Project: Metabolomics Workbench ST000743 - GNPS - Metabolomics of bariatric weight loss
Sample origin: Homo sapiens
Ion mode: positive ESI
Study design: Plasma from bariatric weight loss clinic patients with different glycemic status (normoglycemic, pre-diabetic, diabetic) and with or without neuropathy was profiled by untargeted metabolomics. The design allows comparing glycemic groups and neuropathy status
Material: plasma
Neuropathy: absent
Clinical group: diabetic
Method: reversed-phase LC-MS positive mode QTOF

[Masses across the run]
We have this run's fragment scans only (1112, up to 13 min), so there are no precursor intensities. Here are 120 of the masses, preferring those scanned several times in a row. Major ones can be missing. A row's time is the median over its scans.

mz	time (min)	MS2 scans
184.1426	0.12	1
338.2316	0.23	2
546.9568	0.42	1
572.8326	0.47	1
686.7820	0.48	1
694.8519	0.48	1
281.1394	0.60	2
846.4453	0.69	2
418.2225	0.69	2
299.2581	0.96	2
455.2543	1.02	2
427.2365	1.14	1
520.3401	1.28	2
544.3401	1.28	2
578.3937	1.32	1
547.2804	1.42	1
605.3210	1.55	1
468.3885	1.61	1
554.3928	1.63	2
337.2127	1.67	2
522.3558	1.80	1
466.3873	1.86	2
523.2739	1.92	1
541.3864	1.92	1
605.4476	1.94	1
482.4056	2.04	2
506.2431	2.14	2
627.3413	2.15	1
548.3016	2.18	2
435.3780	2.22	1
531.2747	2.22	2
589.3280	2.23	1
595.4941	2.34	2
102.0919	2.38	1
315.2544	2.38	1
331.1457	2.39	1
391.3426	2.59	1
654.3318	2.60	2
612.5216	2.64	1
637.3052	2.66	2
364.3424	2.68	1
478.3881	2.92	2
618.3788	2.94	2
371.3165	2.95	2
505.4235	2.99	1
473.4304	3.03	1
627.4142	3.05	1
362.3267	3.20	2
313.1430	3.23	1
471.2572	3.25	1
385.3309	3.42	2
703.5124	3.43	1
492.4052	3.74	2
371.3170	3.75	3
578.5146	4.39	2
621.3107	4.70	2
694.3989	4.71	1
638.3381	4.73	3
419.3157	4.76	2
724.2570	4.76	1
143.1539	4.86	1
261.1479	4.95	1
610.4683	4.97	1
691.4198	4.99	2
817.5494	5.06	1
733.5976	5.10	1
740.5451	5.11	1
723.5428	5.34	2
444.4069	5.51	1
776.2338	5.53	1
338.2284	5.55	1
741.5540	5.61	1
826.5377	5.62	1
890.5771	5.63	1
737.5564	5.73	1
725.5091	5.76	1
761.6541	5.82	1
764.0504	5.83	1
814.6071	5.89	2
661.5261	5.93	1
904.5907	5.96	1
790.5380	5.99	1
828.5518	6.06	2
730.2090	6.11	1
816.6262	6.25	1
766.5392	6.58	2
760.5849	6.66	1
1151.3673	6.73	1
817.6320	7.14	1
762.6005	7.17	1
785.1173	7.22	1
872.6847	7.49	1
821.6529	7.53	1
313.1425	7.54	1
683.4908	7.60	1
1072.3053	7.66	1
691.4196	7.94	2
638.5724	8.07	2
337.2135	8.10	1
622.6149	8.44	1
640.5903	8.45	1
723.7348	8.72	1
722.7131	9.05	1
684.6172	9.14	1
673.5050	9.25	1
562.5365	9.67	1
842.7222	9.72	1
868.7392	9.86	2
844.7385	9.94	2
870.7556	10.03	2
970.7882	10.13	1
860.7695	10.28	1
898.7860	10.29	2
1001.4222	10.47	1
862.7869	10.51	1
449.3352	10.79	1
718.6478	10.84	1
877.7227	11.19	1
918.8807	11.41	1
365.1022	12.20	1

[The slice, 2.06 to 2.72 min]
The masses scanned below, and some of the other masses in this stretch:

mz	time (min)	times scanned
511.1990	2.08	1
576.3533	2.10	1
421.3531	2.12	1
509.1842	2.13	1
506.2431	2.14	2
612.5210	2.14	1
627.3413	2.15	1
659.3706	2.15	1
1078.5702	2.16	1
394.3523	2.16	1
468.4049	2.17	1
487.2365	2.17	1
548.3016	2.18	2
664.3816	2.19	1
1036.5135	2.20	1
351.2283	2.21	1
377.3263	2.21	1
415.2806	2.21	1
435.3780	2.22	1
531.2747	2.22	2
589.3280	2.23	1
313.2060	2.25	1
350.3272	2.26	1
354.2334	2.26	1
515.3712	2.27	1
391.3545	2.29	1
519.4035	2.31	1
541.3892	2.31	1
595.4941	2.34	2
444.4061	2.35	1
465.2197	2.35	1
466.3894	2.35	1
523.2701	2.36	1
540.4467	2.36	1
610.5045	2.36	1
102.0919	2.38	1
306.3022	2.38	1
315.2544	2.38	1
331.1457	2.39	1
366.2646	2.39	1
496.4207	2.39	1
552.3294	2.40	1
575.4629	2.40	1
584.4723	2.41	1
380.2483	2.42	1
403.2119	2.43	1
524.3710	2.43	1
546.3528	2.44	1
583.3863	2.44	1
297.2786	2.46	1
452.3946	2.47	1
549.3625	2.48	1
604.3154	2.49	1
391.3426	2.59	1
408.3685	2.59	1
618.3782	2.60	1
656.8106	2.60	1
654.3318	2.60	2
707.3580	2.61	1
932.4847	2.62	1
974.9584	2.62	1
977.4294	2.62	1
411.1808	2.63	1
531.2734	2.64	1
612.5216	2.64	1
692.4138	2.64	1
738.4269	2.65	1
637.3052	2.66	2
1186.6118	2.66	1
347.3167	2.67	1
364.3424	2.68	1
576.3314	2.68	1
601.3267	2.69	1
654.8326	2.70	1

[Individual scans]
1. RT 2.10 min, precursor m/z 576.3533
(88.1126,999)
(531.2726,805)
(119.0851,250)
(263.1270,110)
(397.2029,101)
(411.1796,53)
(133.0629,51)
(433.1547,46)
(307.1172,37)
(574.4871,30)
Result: Small ions: 119.0851 C9H11+, 88.1126 C5H14N+. No formula scored well. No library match.

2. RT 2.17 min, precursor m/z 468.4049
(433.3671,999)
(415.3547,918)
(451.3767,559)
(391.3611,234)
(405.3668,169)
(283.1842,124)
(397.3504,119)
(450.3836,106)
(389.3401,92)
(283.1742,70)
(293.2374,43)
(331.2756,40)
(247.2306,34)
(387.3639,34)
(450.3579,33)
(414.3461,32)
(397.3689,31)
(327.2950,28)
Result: Precursor loses NH3 to 451.3767, H2O + NH3 to 433.3671. Candidate ion formulas, none certain: C28H54NO4+, score 0.89. If C28H54NO4+: fragments: 451.3767 C28H51O4+, 433.3671 C28H49O3+, 415.3547 C28H47O2+, 389.3401 C26H45O2+. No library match.

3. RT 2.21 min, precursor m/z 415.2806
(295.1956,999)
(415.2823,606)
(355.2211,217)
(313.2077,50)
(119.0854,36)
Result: Ion formula probably C21H44KO5+. Another ion of the same compound would help confirm this. Much of the strong signal is not assigned to this ion.

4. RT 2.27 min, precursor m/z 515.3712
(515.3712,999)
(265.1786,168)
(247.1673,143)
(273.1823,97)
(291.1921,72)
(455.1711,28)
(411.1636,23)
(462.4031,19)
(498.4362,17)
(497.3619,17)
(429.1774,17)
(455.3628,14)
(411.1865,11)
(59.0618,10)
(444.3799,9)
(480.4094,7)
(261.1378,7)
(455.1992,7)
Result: Precursor loses H2O to 497.3619. Candidate ion formulas, none certain: C27H51N2O7+, score 0.09; C30H52NaO5+, score 0.08. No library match.

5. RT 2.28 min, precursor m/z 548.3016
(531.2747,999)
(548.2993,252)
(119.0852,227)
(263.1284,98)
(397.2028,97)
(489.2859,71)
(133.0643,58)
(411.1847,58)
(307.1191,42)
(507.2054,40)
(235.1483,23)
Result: Likely formula C33H38O6 ([M+NH4]+, ion C33H42NO6+). (p = 0.90).
Peak assignments: 119.0852: C9H11+; 133.0643: C9H9O+; 263.1284: C15H19O4+; 531.2747: C33H39O6+ loss of NH3; 548.2993: C33H42NO6+ (precursor)

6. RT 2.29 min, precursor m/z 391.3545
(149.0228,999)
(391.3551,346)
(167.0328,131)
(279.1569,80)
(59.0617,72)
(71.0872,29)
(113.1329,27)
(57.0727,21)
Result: Ion formula probably C21H47N2O4+. Another ion of the same compound would help confirm this.

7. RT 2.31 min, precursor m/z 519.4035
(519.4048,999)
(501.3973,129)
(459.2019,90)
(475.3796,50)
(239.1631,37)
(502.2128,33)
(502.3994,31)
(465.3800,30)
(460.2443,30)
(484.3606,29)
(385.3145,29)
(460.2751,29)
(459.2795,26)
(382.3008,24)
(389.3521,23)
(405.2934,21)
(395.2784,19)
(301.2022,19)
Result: Ion formula probably C32H55O5+.

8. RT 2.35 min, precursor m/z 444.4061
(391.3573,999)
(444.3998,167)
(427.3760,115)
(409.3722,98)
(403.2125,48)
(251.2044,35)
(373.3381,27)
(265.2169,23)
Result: Candidate ion formulas, none certain: C26H54NO4+, score 0.75. The first would be C26H50O4 as [M+NH4]+. If C26H54NO4+: peaks explained: 427.3760 C26H51O4+, 391.3573 C26H47O2+. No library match.

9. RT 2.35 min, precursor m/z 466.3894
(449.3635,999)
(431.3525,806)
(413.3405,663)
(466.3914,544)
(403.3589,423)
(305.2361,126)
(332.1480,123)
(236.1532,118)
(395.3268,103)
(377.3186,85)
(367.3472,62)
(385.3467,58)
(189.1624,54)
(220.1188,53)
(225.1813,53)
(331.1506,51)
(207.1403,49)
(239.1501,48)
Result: Ion formula C28H52NO4+; adduct and structure open. (p = 1.00).
Peak assignments: 189.1624: C14H21+; 305.2361: C19H31NO2+•; 377.3186: C28H41+; 385.3467: C27H45O+; 403.3589: C27H47O2+ loss of CH5NO2; 413.3405: C28H45O2+ loss of 2 H2O + NH3; 431.3525: C28H47O3+ loss of H2O + NH3; 449.3635: C28H49O4+ loss of NH3; 466.3914: C28H52NO4+ (precursor)

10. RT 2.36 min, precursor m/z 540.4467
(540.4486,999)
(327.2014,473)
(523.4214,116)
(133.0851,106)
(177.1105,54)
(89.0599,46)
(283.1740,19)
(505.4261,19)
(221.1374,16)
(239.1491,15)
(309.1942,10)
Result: Likely formula C28H58O8 ([M+NH4]+, ion C28H62NO8+). (p = 0.87).
Structure candidates for C28H58O8 [M+NH4]+, most likely first: CCCCCCCCCCCCCCOCCOCCOCCOCCOCCOCCOCCO: 26%; CCCCCCCCCCCCC(C)OCCOCCOCCOCCOCCOCCOCCO (in silico): 6%; something else: 68%
Peak assignments: 283.1740: C12H27O7+; 327.2014: C14H31O8+; 523.4214: C28H59O8+ loss of NH3; 540.4486: C28H62NO8+ (precursor)

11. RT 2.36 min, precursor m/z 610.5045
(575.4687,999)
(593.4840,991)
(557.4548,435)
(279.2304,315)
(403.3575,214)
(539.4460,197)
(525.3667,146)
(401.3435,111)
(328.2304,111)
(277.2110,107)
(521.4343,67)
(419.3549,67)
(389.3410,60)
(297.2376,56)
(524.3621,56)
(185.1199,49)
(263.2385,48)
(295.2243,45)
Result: Ion formula probably C36H68NO6+. Another ion of the same compound would help confirm this. (p = 0.57).
Peak assignments: 279.2304: C18H31O2+; 389.3410: C26H45O2+; 403.3575: C27H47O2+; 521.4343: C36H57O2+; 539.4460: C36H59O3+; 557.4548: C36H61O4+ loss of 2 H2O + NH3; 575.4687: C36H63O5+ loss of H2O + NH3

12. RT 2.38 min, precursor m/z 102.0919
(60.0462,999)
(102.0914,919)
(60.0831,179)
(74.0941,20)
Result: Ion formula probably C5H12NO+.

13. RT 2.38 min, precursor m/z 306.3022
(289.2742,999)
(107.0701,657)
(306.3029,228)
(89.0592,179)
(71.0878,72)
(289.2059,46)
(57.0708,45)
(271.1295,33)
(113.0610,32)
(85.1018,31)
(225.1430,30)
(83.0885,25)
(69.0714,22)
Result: Likely formula C17H36O3 ([M+NH4]+, ion C17H40NO3+). (p = 0.95).
Structure candidates for C17H36O3 [M+NH4]+, most likely first: 2-(2-tridecoxyethoxy)ethanol, CCCCCCCCCCCCCOCCOCCO: 44%; 2-[2-(11-methyldodecoxy)ethoxy]ethanol, CC(C)CCCCCCCCCCOCCOCCO: 3%; something else: 53%
Peak assignments: 57.0708: C4H9+; 107.0701: C4H11O3+; 289.2742: C17H37O3+ loss of NH3; 306.3029: C17H40NO3+ (precursor)

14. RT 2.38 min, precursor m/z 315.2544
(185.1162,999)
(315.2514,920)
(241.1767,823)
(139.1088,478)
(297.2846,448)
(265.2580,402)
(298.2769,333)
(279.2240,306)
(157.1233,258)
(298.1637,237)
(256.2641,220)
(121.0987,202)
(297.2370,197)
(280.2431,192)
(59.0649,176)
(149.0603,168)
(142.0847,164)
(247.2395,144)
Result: Tentatively Dibutyl sebacate, CCCCOC(=O)CCCCCCCCC(=O)OCCCC or a related isomer (C18H34O4, [M+H]+). Much of the strong signal is not assigned to this ion.

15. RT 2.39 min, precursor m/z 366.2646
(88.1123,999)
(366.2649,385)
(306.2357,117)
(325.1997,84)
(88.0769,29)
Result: Ion formula probably C21H36NO4+. A better scan would help confirm this. (p = 0.82).
Peak assignments: 88.1123: C5H14N+; 366.2649: C21H36NO4+ (precursor)

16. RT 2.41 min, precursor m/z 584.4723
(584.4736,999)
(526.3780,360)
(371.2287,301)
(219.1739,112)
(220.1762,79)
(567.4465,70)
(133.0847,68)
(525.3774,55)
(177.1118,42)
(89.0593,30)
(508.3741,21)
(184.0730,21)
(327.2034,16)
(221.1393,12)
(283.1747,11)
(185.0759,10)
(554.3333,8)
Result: Ion formula C30H66NO9+; adduct and structure open. (p = 0.96). Likely class: Organooxygen compounds.
Peak assignments: 89.0593: C4H9O2+; 133.0847: C6H13O3+; 177.1118: C8H17O4+; 219.1739: C15H23O+; 371.2287: C16H35O9+; 567.4465: C30H63O9+ loss of NH3; 584.4736: C30H66NO9+ (precursor)

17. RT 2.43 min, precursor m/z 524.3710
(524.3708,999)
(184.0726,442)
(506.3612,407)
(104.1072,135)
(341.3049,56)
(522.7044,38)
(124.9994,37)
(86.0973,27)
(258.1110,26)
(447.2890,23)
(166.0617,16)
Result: [M+H]+ of LPC 18:0, C26H54NO7P (rule-based lipid annotation).
Peak assignments: 86.0973: C5H12N+; 104.1072: C5H14NO+; 124.9994: C2H6O4P+; 184.0726: C5H15NO4P+; 341.3049: C21H41O3+; 447.2890: C23H44O6P+; 506.3612: C26H53NO6P+ loss of H2O; 524.3708: C26H55NO7P+ (precursor)

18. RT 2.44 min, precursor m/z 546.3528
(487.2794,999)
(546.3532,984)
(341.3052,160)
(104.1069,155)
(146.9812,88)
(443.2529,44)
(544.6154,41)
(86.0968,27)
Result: Comes out with scan 17, and together they fit one molecule, C26H54NO7P, as [M+H]+ there and [M+Na]+ here. C26H54NO7P, seen as [M+Na]+: LPC 18:0.
Peak assignments: 104.1069: C5H14NO+; 146.9812: C2H5NaO4P+; 341.3052: C21H41O3+; 443.2529: C21H41NaO6P+; 487.2794: C23H45NaO7P+ loss of C3H9N; 546.3532: C26H54NNaO7P+ (precursor)

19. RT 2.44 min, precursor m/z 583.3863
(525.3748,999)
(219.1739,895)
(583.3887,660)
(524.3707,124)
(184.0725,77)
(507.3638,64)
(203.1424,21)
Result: Ion formula probably C33H51N4O5+.

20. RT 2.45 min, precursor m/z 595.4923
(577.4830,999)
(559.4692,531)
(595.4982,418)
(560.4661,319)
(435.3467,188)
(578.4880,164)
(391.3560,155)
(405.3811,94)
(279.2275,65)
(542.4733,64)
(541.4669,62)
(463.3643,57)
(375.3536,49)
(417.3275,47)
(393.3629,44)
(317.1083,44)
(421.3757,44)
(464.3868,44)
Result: Ion formula probably C36H67O6+. This spectrum alone may not be enough to confirm it. (p = 0.64).
Peak assignments: 391.3560: C26H47O2+; 435.3467: C27H47O4+; 559.4692: C36H63O4+ loss of 2 H2O; 577.4830: C36H65O5+ loss of H2O; 595.4982: C36H67O6+ (precursor)

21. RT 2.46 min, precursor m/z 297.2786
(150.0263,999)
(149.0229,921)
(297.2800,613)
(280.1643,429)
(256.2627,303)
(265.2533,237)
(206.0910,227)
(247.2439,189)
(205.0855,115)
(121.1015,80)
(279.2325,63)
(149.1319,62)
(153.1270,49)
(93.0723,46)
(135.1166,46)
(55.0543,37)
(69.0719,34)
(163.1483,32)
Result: Precursor loses CH4O to 265.2533. No formula scored well. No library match.

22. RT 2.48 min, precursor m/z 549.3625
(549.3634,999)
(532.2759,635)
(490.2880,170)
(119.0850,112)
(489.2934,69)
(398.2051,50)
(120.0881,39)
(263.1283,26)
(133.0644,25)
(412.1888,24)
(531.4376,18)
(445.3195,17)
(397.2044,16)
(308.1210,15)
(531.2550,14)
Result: Precursor loses C3H9N to 490.2880. Small ions: 119.0850 C9H11+. No formula scored well. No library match.

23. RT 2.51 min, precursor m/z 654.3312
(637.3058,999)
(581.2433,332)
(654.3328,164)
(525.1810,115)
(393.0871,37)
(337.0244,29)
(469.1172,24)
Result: [M+NH4]+ of C33H50O8P2; best candidate, uncertain: CC(C)(C)c1ccc(OP2(=O)OCC3(CO2)COP(=O)(Oc2ccc(C(C)(C)C)cc2C(C)(C)C)OC3)c(C(C)(C)C)c1. (p = 0.63).
Structure candidates for C33H50O8P2 [M+NH4]+, most likely first: CC(C)(C)c1ccc(OP2(=O)OCC3(CO2)COP(=O)(Oc2ccc(C(C)(C)C)cc2C(C)(C)C)OC3)c(C(C)(C)C)c1: 63%; something else: 37%
Peak assignments: 525.1810: C25H35O8P2+; 581.2433: C29H43O8P2+ loss of C4H11N; 637.3058: C33H51O8P2+ loss of NH3; 654.3328: C33H54NO8P2+ (precursor)

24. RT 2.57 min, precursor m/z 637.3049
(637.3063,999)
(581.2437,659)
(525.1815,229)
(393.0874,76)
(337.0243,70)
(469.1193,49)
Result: Comes out with scan 23, and the two masses fit one molecule, C33H50O8P2, as [M+NH4]+ there and [M+H]+ here. The ion is then C33H51O8P2+.
Peak assignments: 393.0874: C15H23O8P2+; 469.1193: C21H27O8P2+; 525.1815: C25H35O8P2+; 581.2437: C29H43O8P2+ loss of C4H8; 637.3063: C33H51O8P2+ (precursor)

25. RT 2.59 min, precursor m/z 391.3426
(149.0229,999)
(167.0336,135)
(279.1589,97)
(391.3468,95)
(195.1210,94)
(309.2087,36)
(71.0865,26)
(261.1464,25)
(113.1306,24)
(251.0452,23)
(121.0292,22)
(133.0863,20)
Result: Ion formula C22H47O5+; adduct and structure open. Another ion of the same compound would help confirm this.

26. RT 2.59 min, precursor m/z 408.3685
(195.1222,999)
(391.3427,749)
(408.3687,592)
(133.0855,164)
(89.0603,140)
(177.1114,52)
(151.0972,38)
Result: Tentatively 2-[2-[2-(2-tetradecoxyethoxy)ethoxy]ethoxy]ethanol, CCCCCCCCCCCCCCOCCOCCOCCOCCO or a related isomer (C22H46O5, [M+NH4]+). (p = 0.51). Likely class: Organooxygen compounds.
Peak assignments: 195.1222: C8H19O5+; 391.3427: C22H47O5+ loss of NH3; 408.3687: C22H50NO5+ (precursor)

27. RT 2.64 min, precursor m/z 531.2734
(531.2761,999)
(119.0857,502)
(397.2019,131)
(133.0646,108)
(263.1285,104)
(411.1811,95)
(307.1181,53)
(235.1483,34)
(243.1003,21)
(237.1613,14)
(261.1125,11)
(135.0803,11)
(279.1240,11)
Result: Ion formula probably C33H39O6+. Another ion of the same compound would help confirm this. (p = 0.51).
Peak assignments: 119.0857: C9H11+; 133.0646: C9H9O+; 235.1483: C18H19+; 243.1003: C15H15O3+; 263.1285: C15H19O4+; 307.1181: C16H19O6+; 397.2019: C24H29O5+; 411.1811: C24H27O6+; 531.2761: C33H39O6+ (precursor)

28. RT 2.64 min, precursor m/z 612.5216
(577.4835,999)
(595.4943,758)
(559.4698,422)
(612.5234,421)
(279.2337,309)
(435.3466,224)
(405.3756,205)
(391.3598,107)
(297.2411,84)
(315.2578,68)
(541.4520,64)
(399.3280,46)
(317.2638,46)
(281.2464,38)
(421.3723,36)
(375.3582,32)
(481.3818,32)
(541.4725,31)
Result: Likely formula C36H66O6 ([M+NH4]+, ion C36H70NO6+). (p = 0.86).
Peak assignments: 297.2411: C18H33O3+; 559.4698: C36H63O4+ loss of 2 H2O + NH3; 577.4835: C36H65O5+ loss of H2O + NH3; 595.4943: C36H67O6+ loss of NH3; 612.5234: C36H70NO6+ (precursor)

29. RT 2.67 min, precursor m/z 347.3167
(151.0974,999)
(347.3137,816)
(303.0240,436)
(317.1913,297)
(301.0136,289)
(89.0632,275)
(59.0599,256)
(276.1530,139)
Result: Ion formula probably C20H43O4+.

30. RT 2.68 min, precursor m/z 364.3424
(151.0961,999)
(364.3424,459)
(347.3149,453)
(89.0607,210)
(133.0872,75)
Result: [M+NH4]+ of C20H42O4; probably 2-[2-(2-tetradecoxyethoxy)ethoxy]ethanol, CCCCCCCCCCCCCCOCCOCCOCCO or a near isomer. (p = 0.72).
Peak assignments: 151.0961: C6H15O4+; 347.3149: C20H43O4+ loss of NH3; 364.3424: C20H46NO4+ (precursor)

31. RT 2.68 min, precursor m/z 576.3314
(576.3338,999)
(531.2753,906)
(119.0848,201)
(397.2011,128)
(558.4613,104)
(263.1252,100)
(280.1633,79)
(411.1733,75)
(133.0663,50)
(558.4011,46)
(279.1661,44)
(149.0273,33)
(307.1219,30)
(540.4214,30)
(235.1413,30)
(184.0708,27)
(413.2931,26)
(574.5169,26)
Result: Precursor loses C2H7N to 531.2753. Small ions: 119.0848 C9H11+. No formula scored well. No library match.

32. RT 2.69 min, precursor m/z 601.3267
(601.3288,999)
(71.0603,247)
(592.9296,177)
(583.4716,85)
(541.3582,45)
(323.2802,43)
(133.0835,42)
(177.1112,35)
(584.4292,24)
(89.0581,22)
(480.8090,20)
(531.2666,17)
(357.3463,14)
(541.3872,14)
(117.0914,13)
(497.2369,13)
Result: Small ions: 117.0914 C6H13O2+, 71.0603 C3H7N2+. No formula scored well. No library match.

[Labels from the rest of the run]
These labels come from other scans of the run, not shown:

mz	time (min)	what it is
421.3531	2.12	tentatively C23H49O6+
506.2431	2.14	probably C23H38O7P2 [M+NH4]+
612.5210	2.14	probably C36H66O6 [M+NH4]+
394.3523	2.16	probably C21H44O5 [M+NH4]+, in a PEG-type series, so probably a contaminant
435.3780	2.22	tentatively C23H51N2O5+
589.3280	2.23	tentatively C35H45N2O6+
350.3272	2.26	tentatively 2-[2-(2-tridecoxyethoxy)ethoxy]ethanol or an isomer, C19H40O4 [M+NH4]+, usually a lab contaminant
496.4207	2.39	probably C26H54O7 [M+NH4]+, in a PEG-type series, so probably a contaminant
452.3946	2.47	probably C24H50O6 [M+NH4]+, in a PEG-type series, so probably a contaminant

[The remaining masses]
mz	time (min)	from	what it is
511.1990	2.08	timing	probably [M+Na]+ of the molecule that gives 506.2431 (C23H38O7P2)
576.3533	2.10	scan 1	not assigned
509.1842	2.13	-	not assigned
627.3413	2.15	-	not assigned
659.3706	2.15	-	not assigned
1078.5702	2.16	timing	probably [2M+NH4]+ of the molecule that gives 548.3016 (C33H38O6)
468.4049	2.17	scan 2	not assigned
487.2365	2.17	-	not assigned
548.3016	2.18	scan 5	probably C33H38O6 [M+NH4]+
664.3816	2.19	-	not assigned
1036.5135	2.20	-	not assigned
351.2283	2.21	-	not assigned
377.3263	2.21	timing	probably [M+H]+ of the molecule that gives 394.3523 (C21H44O5), in a PEG-type series, so probably a contaminant
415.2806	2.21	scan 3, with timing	probably [M+K]+ of the molecule that gives 394.3523 (C21H44O5), in a PEG-type series, so probably a contaminant
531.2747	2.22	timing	probably [M+H]+ of the molecule that gives 548.3016 (C33H38O6)
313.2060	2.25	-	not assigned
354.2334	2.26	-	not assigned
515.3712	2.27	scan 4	not assigned
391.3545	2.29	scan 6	tentatively C21H47N2O4+
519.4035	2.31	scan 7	tentatively C32H55O5+
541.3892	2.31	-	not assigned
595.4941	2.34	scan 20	tentatively C36H67O6+
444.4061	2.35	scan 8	not assigned
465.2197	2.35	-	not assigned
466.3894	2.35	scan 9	C28H52NO4+
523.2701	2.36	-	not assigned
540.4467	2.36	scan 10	probably C28H58O8 [M+NH4]+, in a PEG-type series, so probably a contaminant
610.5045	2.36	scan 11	tentatively C36H68NO6+
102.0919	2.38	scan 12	tentatively C5H12NO+
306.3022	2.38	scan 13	probably C17H36O3 [M+NH4]+, in a PEG-type series, so probably a contaminant
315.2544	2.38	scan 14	tentatively Dibutyl sebacate or an isomer, C18H34O4 [M+H]+ (the spectrum may be mixed), usually a lab contaminant
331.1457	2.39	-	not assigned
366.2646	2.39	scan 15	tentatively C21H36NO4+
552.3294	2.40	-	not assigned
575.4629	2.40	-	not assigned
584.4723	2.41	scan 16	C30H66NO9+, in a PEG-type series, so probably a contaminant
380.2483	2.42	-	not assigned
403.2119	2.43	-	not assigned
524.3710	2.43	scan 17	LPC 18:0, C26H54NO7P [M+H]+
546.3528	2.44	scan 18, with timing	probably [M+Na]+ of the molecule that gives 524.3710 (LPC 18:0)
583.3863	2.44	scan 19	tentatively C33H51N4O5+
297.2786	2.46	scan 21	not assigned
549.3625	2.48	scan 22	not assigned
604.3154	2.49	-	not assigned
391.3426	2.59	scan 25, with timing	probably [M+H]+ of the molecule that gives 408.3685 (C22H46O5), usually a lab contaminant
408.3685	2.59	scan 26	tentatively 2-[2-[2-(2-tetradecoxyethoxy)ethoxy]ethoxy]ethanol or an isomer, C22H46O5 [M+NH4]+, usually a lab contaminant
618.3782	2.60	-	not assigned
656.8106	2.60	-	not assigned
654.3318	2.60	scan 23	tentatively CC(C)(C)c1ccc(OP2(=O)OCC3(CO2)COP(=O)(Oc2ccc(C(C)(C)C)cc2C(C)(C)C)OC3)c(C(C)(C)C)c1, C33H50O8P2 [M+NH4]+, usually a lab contaminant
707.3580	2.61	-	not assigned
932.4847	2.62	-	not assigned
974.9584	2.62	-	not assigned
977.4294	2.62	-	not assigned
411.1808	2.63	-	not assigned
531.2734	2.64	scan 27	tentatively C33H39O6+
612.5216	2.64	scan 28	probably C36H66O6 [M+NH4]+
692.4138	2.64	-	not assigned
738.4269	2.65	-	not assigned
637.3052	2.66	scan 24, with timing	probably [M+H]+ of the molecule that gives 654.3318 (C33H50O8P2), usually a lab contaminant
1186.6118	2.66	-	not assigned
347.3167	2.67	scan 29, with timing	probably [M+H]+ of the molecule that gives 364.3424 (likely 2-[2-(2-tetradecoxyethoxy)ethoxy]ethanol or an isomer), usually a lab contaminant
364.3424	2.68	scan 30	likely 2-[2-(2-tetradecoxyethoxy)ethoxy]ethanol or an isomer, C20H42O4 [M+NH4]+, usually a lab contaminant
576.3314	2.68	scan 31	not assigned
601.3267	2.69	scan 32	not assigned
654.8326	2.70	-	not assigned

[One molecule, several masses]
- At 2.14 min, 2 masses probably come from one molecule, C23H38O7P2: 506.2431 [M+NH4]+ and 511.1990 [M+Na]+.
- At 2.16 min, 3 masses probably come from one molecule, C21H44O5, in a PEG-type series, so probably a contaminant: 394.3523 [M+NH4]+, 377.3263 [M+H]+ and 415.2806 [M+K]+.
- At 2.18 min, 3 masses probably come from one molecule, C33H38O6: 548.3016 [M+NH4]+, 531.2747 [M+H]+ and 1078.5702 [2M+NH4]+.
- At 2.43 min, 2 masses probably come from one molecule, LPC 18:0 (C26H54NO7P): 524.3710 [M+H]+ and 546.3528 [M+Na]+.
- At 2.59 min, 2 masses probably come from one molecule, tentatively 2-[2-[2-(2-tetradecoxyethoxy)ethoxy]ethoxy]ethanol or an isomer (C22H46O5), usually a lab contaminant: 408.3685 [M+NH4]+ and 391.3426 [M+H]+.
- At 2.60 min, 2 masses probably come from one molecule, tentatively CC(C)(C)c1ccc(OP2(=O)OCC3(CO2)COP(=O)(Oc2ccc(C(C)(C)C)cc2C(C)(C)C)OC3)c(C(C)(C)C)c1 (C33H50O8P2), usually a lab contaminant: 654.3318 [M+NH4]+ and 637.3052 [M+H]+.
- At 2.68 min, 2 masses probably come from one molecule, likely 2-[2-(2-tetradecoxyethoxy)ethoxy]ethanol or an isomer (C20H42O4), usually a lab contaminant: 364.3424 [M+NH4]+ and 347.3167 [M+H]+.